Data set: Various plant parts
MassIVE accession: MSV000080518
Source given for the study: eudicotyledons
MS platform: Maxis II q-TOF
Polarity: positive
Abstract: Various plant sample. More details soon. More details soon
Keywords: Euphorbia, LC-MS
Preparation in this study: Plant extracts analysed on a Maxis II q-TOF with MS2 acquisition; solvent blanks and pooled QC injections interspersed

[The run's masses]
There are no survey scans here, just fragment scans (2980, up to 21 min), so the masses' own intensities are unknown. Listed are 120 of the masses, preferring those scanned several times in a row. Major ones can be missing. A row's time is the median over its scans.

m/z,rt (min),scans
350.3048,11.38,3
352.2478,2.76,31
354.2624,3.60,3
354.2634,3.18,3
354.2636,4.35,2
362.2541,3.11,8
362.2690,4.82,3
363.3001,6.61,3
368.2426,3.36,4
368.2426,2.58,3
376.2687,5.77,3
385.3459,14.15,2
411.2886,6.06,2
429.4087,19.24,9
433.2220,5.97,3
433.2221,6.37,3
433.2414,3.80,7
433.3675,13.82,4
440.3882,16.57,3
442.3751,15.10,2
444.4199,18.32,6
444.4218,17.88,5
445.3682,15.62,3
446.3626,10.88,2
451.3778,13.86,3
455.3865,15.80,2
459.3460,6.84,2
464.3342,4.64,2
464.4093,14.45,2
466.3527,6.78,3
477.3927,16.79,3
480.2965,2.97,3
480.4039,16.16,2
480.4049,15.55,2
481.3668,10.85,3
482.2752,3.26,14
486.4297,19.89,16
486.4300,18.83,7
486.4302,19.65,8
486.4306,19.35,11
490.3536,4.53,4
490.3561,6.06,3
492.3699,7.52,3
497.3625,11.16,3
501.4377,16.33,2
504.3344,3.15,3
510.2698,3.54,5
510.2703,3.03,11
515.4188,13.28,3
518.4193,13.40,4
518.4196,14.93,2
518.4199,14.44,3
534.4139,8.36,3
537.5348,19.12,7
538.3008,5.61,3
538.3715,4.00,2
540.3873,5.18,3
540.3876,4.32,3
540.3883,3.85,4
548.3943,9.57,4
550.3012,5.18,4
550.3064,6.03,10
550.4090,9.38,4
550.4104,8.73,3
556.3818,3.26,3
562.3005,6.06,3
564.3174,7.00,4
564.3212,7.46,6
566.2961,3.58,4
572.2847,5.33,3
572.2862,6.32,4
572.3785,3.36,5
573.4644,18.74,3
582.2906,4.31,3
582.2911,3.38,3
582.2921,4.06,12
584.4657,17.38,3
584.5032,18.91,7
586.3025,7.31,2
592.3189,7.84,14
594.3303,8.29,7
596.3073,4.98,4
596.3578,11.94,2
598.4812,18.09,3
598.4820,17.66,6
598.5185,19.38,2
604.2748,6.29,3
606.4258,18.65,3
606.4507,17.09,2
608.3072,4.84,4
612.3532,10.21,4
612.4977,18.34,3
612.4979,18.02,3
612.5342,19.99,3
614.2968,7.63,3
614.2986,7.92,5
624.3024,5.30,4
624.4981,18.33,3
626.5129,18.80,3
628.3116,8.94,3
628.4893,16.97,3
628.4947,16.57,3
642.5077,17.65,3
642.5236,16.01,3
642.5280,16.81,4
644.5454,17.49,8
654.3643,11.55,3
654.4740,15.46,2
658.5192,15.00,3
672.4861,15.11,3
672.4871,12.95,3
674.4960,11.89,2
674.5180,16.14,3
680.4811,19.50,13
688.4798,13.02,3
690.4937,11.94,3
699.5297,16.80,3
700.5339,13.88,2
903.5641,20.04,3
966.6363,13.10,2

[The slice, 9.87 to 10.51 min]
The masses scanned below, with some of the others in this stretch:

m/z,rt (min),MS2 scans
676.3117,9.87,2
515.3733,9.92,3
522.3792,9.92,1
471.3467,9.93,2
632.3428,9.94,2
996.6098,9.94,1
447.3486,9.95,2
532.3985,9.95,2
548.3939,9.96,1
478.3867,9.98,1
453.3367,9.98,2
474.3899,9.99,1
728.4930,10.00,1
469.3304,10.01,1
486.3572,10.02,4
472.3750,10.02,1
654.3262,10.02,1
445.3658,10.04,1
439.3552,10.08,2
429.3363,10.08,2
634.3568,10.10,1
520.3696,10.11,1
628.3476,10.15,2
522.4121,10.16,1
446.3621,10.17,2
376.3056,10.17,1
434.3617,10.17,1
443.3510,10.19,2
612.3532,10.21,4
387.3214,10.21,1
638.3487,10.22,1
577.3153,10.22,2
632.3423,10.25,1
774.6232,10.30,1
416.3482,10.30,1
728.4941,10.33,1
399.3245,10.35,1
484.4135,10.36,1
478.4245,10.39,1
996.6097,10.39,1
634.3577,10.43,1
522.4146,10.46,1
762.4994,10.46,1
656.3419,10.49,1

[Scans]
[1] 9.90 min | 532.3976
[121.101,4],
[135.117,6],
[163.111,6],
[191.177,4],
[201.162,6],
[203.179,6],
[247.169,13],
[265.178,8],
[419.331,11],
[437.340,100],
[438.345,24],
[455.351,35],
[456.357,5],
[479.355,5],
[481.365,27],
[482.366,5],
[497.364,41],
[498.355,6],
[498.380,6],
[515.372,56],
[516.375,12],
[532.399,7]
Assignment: C32H54NO5+; most likely C32H50O5 as [M+NH4]+. No structure assigned. Estimated probability 0.94.
Annotated peaks: 163.111 C11H15O+; 201.162 C15H21+; 247.169 C16H23O2+; 265.178 C16H25O3+; 419.331 C30H43O+; 437.340 C30H45O2+; 455.351 C30H47O3+ (C2H7NO2 lost); 479.355 C32H47O3+ (2 H2O + NH3 lost); 497.364 C32H49O4+ (H2O + NH3 lost); 498.355 C31H48NO4+; 515.372 C32H51O5+ (NH3 lost); 532.399 C32H54NO5+ (precursor)

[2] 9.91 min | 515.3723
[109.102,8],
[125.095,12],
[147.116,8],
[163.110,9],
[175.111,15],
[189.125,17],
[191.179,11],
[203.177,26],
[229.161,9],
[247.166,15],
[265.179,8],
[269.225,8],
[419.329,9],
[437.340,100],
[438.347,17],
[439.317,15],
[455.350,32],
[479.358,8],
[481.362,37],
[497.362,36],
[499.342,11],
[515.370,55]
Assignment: C32H51O5+; most likely C32H50O5 as [M+H]+. No structure assigned. Estimated probability 0.84.
Annotated peaks: 109.102 C8H13+; 125.095 C8H13O+; 147.116 C11H15+; 163.110 C11H15O+; 175.111 C12H15O+; 189.125 C13H17O+; 247.166 C16H23O2+; 265.179 C16H25O3+; 269.225 C20H29+; 419.329 C30H43O+; 437.340 C30H45O2+ (C2H6O3 lost); 439.317 C29H43O3+ (C3H8O2 lost); 455.350 C30H47O3+ (C2H4O2 lost); 497.362 C32H49O4+ (H2O lost); 499.342 C31H47O5+ (CH4 lost); 515.370 C32H51O5+ (precursor)

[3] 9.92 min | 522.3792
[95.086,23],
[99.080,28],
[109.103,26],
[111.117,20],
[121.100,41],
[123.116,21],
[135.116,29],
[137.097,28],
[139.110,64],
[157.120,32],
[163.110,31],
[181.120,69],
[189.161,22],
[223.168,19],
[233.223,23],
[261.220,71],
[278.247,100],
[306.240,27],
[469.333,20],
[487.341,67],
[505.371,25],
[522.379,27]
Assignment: C30H52NO6+; most likely C30H51NO6 as [M+H]+. No structure assigned. Estimated probability 0.80.
Annotated peaks: 95.086 C7H11+; 99.080 C6H11O+; 111.117 C8H15+; 137.097 C9H13O+; 139.110 C9H15O+; 157.120 C9H17O2+; 163.110 C11H15O+; 181.120 C11H17O2+; 223.168 C14H23O2+; 233.223 C17H29+; 261.220 C18H29O+; 278.247 C18H32NO+; 306.240 C19H32NO2+; 469.333 C30H45O4+ (2 H2O + NH3 lost); 487.341 C30H47O5+ (H2O + NH3 lost); 522.379 C30H52NO6+ (precursor)

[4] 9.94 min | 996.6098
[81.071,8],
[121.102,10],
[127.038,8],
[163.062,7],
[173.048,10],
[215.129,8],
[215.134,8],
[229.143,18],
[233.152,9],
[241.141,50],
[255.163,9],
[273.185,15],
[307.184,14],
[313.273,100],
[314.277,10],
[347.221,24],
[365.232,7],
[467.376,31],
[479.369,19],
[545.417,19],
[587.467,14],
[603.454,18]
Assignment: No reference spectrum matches. No confident formula. Fragments with one fitting formula: 81.071 C6H9+.

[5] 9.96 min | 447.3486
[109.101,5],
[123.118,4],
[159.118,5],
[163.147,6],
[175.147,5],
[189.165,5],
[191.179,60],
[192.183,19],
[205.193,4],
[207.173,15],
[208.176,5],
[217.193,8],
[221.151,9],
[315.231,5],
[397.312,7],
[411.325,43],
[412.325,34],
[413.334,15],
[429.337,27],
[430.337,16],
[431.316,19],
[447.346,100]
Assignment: C28H47O4+; most likely C28H46O4 as [M+H]+. No structure assigned. Estimated probability 0.71.
Annotated peaks: 109.101 C8H13+; 159.118 C12H15+; 175.147 C13H19+; 205.193 C15H25+; 207.173 C14H23O+; 217.193 C16H25+; 221.151 C14H21O2+; 315.231 C21H31O2+ (C7H16O2 lost); 397.312 C27H41O2+; 411.325 C28H43O2+ (2 H2O lost); 429.337 C28H45O3+ (H2O lost); 431.316 C27H43O4+ (CH4 lost); 447.346 C28H47O4+ (precursor)

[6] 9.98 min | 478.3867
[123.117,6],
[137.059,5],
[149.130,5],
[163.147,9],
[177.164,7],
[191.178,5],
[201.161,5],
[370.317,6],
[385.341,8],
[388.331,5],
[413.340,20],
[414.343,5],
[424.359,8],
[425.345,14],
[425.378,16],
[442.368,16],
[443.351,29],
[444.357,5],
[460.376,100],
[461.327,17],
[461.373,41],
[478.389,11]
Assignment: Ion formula probably C29H52NO4+. Estimated probability 0.63.
Annotated peaks: 137.059 C8H9O2+; 177.164 C13H21+; 201.161 C15H21+; 385.341 C27H45O+ (C2H7NO3 lost); 413.340 C28H45O2+; 424.359 C29H46NO+ (3 H2O lost); 425.345 C29H45O2+ (2 H2O + NH3 lost); 442.368 C29H48NO2+ (2 H2O lost); 443.351 C29H47O3+ (H2O + NH3 lost); 460.376 C29H50NO3+ (H2O lost); 478.389 C29H52NO4+ (precursor)

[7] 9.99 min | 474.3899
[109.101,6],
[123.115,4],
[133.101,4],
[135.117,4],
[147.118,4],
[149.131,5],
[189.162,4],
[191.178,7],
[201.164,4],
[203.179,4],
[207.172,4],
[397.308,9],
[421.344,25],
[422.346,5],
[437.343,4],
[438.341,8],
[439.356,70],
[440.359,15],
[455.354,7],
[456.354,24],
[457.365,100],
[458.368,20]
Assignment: Composition C30H52NO3+; not identified further. Estimated probability 1.00.
Annotated peaks: 109.101 C8H13+; 133.101 C10H13+; 397.308 C27H41O2+; 421.344 C30H45O+ (2 H2O + NH3 lost); 439.356 C30H47O2+ (H2O + NH3 lost); 457.365 C30H49O3+ (NH3 lost)

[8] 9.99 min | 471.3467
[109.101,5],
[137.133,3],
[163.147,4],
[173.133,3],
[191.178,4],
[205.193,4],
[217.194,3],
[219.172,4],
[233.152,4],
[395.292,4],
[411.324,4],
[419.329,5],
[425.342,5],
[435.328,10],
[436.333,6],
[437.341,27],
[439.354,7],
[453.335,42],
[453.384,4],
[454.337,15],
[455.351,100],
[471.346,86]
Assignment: Composition C30H47O4+; not identified further.

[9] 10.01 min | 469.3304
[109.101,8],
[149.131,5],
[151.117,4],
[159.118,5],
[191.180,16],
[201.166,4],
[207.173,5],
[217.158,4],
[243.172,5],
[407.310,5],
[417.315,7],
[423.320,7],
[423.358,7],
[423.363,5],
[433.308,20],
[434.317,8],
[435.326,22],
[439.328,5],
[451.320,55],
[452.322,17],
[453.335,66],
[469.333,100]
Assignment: Composition C30H45O4+; not identified further.

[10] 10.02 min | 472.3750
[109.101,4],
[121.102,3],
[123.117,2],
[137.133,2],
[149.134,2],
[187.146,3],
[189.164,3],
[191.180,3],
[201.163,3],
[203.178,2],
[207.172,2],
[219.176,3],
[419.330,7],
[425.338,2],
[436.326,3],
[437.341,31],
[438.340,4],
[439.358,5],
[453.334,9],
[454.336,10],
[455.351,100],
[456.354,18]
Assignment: C30H50NO3+; most likely C30H46O3 as [M+NH4]+. No structure assigned. Estimated probability 0.97.
Annotated peaks: 419.330 C30H43O+ (2 H2O + NH3 lost); 437.341 C30H45O2+ (H2O + NH3 lost); 438.340 C29H44NO2+; 455.351 C30H47O3+ (NH3 lost)

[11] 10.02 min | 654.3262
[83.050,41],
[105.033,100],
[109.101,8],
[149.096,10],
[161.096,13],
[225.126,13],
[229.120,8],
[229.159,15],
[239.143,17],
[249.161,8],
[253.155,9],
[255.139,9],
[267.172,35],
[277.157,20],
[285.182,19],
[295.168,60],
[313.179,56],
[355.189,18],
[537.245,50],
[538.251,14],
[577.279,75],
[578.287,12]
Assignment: C36H48NO10+; most likely C36H44O10 as [M+NH4]+. No structure assigned. Estimated probability 0.99.
Annotated peaks: 83.050 C5H7O+; 105.033 C7H5O+; 109.101 C8H13+; 149.096 C10H13O+; 161.096 C11H13O+; 225.126 C16H17O+; 229.120 C15H17O2+; 229.159 C16H21O+; 239.143 C17H19O+; 249.161 C19H21+; 255.139 C17H19O2+; 267.172 C19H23O+; 277.157 C20H21O+; 285.182 C19H25O2+; 295.168 C20H23O2+; 313.179 C20H25O3+; 355.189 C22H27O4+; 537.245 C31H37O8+ (C5H11NO2 lost); 577.279 C34H41O8+ (C2H7NO2 lost)

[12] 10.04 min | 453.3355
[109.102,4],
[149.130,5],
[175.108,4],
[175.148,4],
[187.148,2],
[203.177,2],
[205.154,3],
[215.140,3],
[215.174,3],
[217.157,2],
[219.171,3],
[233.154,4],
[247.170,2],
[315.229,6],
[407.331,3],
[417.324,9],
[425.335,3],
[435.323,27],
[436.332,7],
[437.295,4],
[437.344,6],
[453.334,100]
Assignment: Ion formula probably C30H45O3+. Estimated probability 0.89.
Annotated peaks: 109.102 C8H13+; 175.148 C13H19+; 187.148 C14H19+; 215.140 C15H19O+; 217.157 C15H21O+; 233.154 C15H21O2+; 247.170 C16H23O2+; 315.229 C21H31O2+ (C9H14O lost); 407.331 C29H43O+ (CH2O2 lost); 435.323 C30H43O2+ (H2O lost); 453.334 C30H45O3+ (precursor)

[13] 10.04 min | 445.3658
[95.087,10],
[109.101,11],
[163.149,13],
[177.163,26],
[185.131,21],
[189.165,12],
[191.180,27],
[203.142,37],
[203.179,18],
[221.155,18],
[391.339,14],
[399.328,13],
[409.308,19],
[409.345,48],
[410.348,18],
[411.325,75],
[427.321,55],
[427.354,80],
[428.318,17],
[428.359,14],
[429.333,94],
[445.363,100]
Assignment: C29H49O3+; most likely C29H48O3 as [M+H]+. No structure assigned. Estimated probability 0.81.
Annotated peaks: 95.087 C7H11+; 109.101 C8H13+; 177.163 C13H21+; 185.131 C14H17+; 203.142 C14H19O+; 221.155 C14H21O2+; 391.339 C29H43+ (3 H2O lost); 399.328 C27H43O2+ (C2H6O lost); 409.345 C29H45O+ (2 H2O lost); 411.325 C28H43O2+; 427.354 C29H47O2+ (H2O lost); 429.333 C28H45O3+ (CH4 lost); 445.363 C29H49O3+ (precursor)

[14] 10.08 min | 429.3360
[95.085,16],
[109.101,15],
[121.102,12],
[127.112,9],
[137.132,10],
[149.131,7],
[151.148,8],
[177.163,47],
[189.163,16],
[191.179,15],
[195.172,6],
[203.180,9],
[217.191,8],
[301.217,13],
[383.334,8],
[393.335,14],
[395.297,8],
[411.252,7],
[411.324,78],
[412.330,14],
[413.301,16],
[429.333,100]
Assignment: Composition C28H45O3+; not identified further. Estimated probability 1.00.
Annotated peaks: 95.085 C7H11+; 109.101 C8H13+; 127.112 C8H15O+; 137.132 C10H17+; 151.148 C11H19+; 177.163 C13H21+; 195.172 C13H23O+; 301.217 C20H29O2+ (C8H16O lost); 383.334 C27H43O+ (CH2O2 lost); 395.297 C27H39O2+; 411.324 C28H43O2+ (H2O lost); 413.301 C27H41O3+ (CH4 lost); 429.333 C28H45O3+ (precursor)

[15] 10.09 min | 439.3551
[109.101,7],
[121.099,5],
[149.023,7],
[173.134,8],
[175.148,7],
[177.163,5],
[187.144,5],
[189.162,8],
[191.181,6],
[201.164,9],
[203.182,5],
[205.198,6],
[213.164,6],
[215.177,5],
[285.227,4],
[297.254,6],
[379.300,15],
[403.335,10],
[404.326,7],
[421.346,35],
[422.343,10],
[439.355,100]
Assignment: Ion formula probably C30H47O2+. Estimated probability 0.85.
Annotated peaks: 109.101 C8H13+; 173.134 C13H17+; 175.148 C13H19+; 177.163 C13H21+; 201.164 C15H21+; 213.164 C16H21+; 215.177 C16H23+; 297.254 C22H33+ (C8H14O2 lost); 379.300 C27H39O+ (C3H8O lost); 403.335 C30H43+ (2 H2O lost); 421.346 C30H45O+ (H2O lost); 439.355 C30H47O2+ (precursor)

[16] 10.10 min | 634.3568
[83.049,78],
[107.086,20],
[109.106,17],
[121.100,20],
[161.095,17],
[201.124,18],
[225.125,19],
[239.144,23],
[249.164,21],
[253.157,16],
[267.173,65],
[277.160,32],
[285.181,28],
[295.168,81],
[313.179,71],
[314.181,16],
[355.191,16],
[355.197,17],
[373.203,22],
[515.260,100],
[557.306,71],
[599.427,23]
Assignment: C34H52NO10+; most likely C34H48O10 as [M+NH4]+. No structure assigned. Estimated probability 0.94. Likely class: Prenol lipids.
Annotated peaks: 83.049 C5H7O+; 107.086 C8H11+; 161.095 C11H13O+; 225.125 C16H17O+; 239.144 C17H19O+; 249.164 C19H21+; 253.157 C18H21O+; 267.173 C19H23O+; 277.160 C20H21O+; 285.181 C19H25O2+; 295.168 C20H23O2+; 313.179 C20H25O3+; 355.191 C22H27O4+; 355.197 C15H31O9+; 515.260 C29H39O8+ (C5H13NO2 lost); 557.306 C32H45O8+ (C2H7NO2 lost)

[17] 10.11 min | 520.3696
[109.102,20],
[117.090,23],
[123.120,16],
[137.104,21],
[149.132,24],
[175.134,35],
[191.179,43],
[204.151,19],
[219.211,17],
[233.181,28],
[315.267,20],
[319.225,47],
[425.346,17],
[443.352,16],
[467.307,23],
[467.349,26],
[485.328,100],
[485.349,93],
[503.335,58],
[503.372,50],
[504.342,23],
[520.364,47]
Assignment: Ion formula probably C30H50NO6+. A better scan would help confirm this. Estimated probability 0.63.
Annotated peaks: 109.102 C8H13+; 117.090 C6H13O2+; 175.134 C9H19O3+; 219.211 C16H27+; 315.267 C22H35O+; 319.225 C20H31O3+; 443.352 C29H47O3+ (CH3NO3 lost); 485.328 C30H45O5+ (H2O + NH3 lost); 503.335 C30H47O6+ (NH3 lost); 520.364 C30H50NO6+ (precursor)

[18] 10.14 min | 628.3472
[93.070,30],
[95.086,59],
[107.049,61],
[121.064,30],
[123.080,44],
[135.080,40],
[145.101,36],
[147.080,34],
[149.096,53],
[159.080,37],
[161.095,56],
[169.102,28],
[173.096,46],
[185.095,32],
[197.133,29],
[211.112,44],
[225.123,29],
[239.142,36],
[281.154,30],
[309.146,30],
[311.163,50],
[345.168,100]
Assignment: Ion formula probably C35H50NO9+. Estimated probability 0.56.
Annotated peaks: 93.070 C7H9+; 95.086 C7H11+; 107.049 C7H7O+; 121.064 C8H9O+; 123.080 C8H11O+; 135.080 C9H11O+; 145.101 C11H13+; 147.080 C10H11O+; 149.096 C10H13O+; 159.080 C11H11O+; 161.095 C11H13O+; 169.102 C13H13+; 173.096 C12H13O+; 185.095 C13H13O+; 197.133 C15H17+; 211.112 C15H15O+; 239.142 C17H19O+; 281.154 C19H21O2+; 309.146 C20H21O3+; 311.163 C20H23O3+; 345.168 C20H25O5+

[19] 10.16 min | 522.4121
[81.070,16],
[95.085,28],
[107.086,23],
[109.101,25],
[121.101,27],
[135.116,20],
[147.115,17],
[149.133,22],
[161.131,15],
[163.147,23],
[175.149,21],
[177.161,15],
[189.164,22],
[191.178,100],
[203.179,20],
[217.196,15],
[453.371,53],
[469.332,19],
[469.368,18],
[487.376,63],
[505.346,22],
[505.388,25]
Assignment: C31H56NO5+; most likely C31H52O5 as [M+NH4]+. No structure assigned. Estimated probability 0.95.
Annotated peaks: 81.070 C6H9+; 95.085 C7H11+; 107.086 C8H11+; 109.101 C8H13+; 147.115 C11H15+; 175.149 C13H19+; 217.196 C16H25+; 469.368 C31H49O3+ (2 H2O + NH3 lost); 487.376 C31H51O4+ (H2O + NH3 lost); 505.388 C31H53O5+ (NH3 lost)

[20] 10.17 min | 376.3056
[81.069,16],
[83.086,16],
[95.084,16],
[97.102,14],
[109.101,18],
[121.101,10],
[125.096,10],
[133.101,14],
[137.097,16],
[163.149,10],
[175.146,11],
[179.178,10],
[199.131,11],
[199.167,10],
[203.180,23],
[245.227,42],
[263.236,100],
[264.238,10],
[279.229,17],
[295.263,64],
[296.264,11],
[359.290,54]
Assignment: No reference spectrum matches. No confident formula. Fragments with one fitting formula: 97.102 C7H13+, 83.086 C6H11+.

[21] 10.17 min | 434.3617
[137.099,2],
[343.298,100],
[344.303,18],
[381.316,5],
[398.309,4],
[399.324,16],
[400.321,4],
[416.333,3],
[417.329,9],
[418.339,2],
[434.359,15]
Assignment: C27H48NO3+; most likely C27H44O3 as [M+NH4]+. No structure assigned. Estimated probability 0.75.
Annotated peaks: 343.298 C24H39O+ (C3H9NO2 lost); 381.316 C27H41O+ (2 H2O + NH3 lost); 399.324 C27H43O2+ (H2O + NH3 lost); 434.359 C27H48NO3+ (precursor)

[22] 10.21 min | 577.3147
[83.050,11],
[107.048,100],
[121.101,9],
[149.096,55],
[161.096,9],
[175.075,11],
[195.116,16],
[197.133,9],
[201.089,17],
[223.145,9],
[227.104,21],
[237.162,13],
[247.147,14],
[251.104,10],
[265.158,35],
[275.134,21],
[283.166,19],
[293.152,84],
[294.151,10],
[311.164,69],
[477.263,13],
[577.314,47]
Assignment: Tentatively CC=C(C)C(=O)OCC1(C)C2CC(C)C34C=C(C)C(OC(=O)C=CC=CC=CCCC)C3(O)C(O)C(CO)=CC(C4=O)C21 or a related isomer (C35H46O8, [M+H-H2O]+). Estimated probability 0.50.
Annotated peaks: 83.050 C5H7O+; 107.048 C7H7O+; 149.096 C10H13O+; 161.096 C11H13O+; 175.075 C11H11O2+; 195.116 C15H15+; 197.133 C15H17+; 201.089 C13H13O2+; 227.104 C15H15O2+; 237.162 C18H21+; 247.147 C19H19+; 251.104 C17H15O2+; 265.158 C19H21O+; 283.166 C19H23O2+; 293.152 C20H21O2+; 311.164 C20H23O3+; 477.263 C30H37O5+ (C5H8O2 lost); 577.314 C35H45O7+ (precursor)

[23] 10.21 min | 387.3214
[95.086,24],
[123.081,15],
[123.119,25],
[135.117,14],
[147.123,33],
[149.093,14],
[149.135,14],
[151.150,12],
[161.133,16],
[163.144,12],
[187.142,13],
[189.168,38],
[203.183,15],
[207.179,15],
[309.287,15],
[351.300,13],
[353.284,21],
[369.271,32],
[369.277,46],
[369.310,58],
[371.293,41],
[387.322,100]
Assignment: Ion formula probably C21H43N2O4+. This ion alone may not settle the call.

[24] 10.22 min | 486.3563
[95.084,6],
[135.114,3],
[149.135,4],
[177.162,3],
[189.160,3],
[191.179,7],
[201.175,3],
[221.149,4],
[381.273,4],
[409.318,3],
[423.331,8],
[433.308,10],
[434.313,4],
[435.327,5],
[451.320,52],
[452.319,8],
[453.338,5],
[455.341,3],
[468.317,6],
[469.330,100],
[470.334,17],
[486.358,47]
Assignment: C30H48NO4+; most likely C30H44O4 as [M+NH4]+. No structure assigned. Estimated probability 0.92.
Annotated peaks: 95.084 C7H11+; 433.308 C30H41O2+ (2 H2O + NH3 lost); 451.320 C30H43O3+ (H2O + NH3 lost); 452.319 C29H42NO3+; 469.330 C30H45O4+ (NH3 lost); 486.358 C30H48NO4+ (precursor)

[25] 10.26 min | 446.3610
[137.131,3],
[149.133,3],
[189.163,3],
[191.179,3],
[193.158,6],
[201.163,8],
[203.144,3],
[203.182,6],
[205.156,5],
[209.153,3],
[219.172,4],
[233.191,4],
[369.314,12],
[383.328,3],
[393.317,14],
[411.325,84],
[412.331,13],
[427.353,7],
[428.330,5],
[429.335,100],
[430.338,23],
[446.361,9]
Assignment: C28H48NO3+; most likely C28H44O3 as [M+NH4]+. No structure assigned. Estimated probability 0.96.
Annotated peaks: 193.158 C13H21O+; 201.163 C15H21+; 219.172 C15H23O+; 369.314 C26H41O+ (C2H7NO2 lost); 393.317 C28H41O+ (2 H2O + NH3 lost); 411.325 C28H43O2+ (H2O + NH3 lost); 429.335 C28H45O3+ (NH3 lost); 446.361 C28H48NO3+ (precursor)

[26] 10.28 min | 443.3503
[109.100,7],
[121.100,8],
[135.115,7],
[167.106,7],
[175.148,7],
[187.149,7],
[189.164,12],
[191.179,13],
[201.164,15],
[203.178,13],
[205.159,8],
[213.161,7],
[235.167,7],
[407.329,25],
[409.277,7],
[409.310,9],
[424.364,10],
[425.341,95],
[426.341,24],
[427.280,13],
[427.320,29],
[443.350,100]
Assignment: C29H47O3+; most likely C29H46O3 as [M+H]+. No structure assigned. Estimated probability 0.92.
Annotated peaks: 109.100 C8H13+; 167.106 C10H15O2+; 175.148 C13H19+; 187.149 C14H19+; 201.164 C15H21+; 205.159 C14H21O+; 213.161 C16H21+; 235.167 C15H23O2+; 407.329 C29H43O+ (2 H2O lost); 409.310 C28H41O2+; 425.341 C29H45O2+ (H2O lost); 427.320 C28H43O3+ (CH4 lost); 443.350 C29H47O3+ (precursor)

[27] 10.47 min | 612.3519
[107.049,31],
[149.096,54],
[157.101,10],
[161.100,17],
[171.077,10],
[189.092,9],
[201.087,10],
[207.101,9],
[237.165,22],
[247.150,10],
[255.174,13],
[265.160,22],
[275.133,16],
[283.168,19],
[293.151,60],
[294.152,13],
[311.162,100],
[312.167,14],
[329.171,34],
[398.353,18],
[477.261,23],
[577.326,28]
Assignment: This mass peaks at the same time as that of scan 22, and the two masses fit one molecule, C35H46O8, as [M+H-H2O]+ there and [M+NH4]+ here. So this ion is probably C35H50NO8+.
Annotated peaks: 107.049 C7H7O+; 149.096 C10H13O+; 157.101 C12H13+; 189.092 C12H13O2+; 207.101 C12H15O3+; 237.165 C18H21+; 247.150 C19H19+; 255.174 C18H23O+; 265.160 C19H21O+; 283.168 C19H23O2+; 293.151 C20H21O2+; 311.162 C20H23O3+; 329.171 C20H25O4+; 477.261 C30H37O5+ (C5H13NO3 lost)

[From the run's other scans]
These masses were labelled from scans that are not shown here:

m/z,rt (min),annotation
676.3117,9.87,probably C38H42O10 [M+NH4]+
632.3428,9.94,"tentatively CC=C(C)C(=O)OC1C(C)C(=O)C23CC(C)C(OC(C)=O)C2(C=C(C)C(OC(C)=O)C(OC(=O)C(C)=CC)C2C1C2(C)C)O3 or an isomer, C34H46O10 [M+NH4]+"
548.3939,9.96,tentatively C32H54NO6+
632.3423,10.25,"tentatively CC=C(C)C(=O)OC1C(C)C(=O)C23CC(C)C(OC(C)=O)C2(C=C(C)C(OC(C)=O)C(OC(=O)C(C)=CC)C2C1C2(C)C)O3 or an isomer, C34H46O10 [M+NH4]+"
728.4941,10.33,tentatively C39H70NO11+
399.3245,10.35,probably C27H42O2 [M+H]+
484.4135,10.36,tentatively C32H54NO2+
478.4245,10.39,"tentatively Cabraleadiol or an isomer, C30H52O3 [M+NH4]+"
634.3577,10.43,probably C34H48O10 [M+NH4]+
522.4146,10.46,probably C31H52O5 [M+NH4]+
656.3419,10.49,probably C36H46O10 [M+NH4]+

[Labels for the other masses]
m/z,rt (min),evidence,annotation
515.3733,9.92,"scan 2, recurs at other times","probably C32H50O5 [M+H]+ (perhaps background, or a peak's tail)"
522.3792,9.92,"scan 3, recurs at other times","probably C30H51NO6 [M+H]+ (perhaps background, or a peak's tail)"
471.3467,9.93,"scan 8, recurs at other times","probably C30H47O4+ (perhaps background, or a peak's tail)"
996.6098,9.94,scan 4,no label
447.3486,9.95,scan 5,probably C28H46O4 [M+H]+
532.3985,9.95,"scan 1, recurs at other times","probably C32H50O5 [M+NH4]+ (perhaps background, or a peak's tail)"
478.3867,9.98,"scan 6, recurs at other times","tentatively C29H52NO4+ (perhaps background, or a peak's tail)"
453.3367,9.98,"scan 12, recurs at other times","tentatively C30H45O3+ (perhaps background, or a peak's tail)"
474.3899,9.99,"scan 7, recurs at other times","C30H52NO3+ (perhaps background, or a peak's tail)"
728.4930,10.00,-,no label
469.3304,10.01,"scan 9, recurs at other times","probably C30H45O4+ (perhaps background, or a peak's tail)"
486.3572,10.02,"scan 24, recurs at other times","probably C30H44O4 [M+NH4]+ (perhaps background, or a peak's tail)"
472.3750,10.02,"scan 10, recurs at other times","probably C30H46O3 [M+NH4]+ (perhaps background, or a peak's tail)"
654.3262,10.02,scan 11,probably C36H44O10 [M+NH4]+
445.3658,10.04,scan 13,probably C29H48O3 [M+H]+
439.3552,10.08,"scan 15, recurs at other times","tentatively C30H47O2+ (perhaps background, or a peak's tail)"
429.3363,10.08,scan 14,C28H45O3+
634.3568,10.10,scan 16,probably C34H48O10 [M+NH4]+
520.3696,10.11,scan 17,tentatively C30H50NO6+
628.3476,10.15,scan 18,tentatively C35H50NO9+
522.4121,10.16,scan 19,probably C31H52O5 [M+NH4]+
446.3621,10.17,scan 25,probably C28H44O3 [M+NH4]+
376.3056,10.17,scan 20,no label
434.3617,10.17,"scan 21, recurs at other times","probably C27H44O3 [M+NH4]+ (perhaps background, or a peak's tail)"
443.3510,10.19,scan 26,probably C29H46O3 [M+H]+
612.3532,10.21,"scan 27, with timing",probably [M+NH4]+ of the molecule that gives 577.3153 (C35H46O8)
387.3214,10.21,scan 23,tentatively C21H43N2O4+
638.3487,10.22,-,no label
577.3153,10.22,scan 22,"tentatively CC=C(C)C(=O)OCC1(C)C2CC(C)C34C=C(C)C(OC(=O)C=CC=CC=CCCC)C3(O)C(O)C(CO)=CC(C4=O)C21 or an isomer, C35H46O8 [M+H-H2O]+"
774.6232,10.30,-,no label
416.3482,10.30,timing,probably [M+NH4]+ of the molecule that gives 399.3245 (C27H42O2)
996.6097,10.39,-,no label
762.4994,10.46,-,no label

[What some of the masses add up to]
- At 10.22 min, 2 masses probably come from one molecule, tentatively CC=C(C)C(=O)OCC1(C)C2CC(C)C34C=C(C)C(OC(=O)C=CC=CC=CCCC)C3(O)C(O)C(CO)=CC(C4=O)C21 or an isomer (C35H46O8): 577.3153 [M+H-H2O]+ and 612.3532 [M+NH4]+.
- At 10.35 min, 2 masses probably come from one molecule, C27H42O2: 399.3245 [M+H]+ and 416.3482 [M+NH4]+.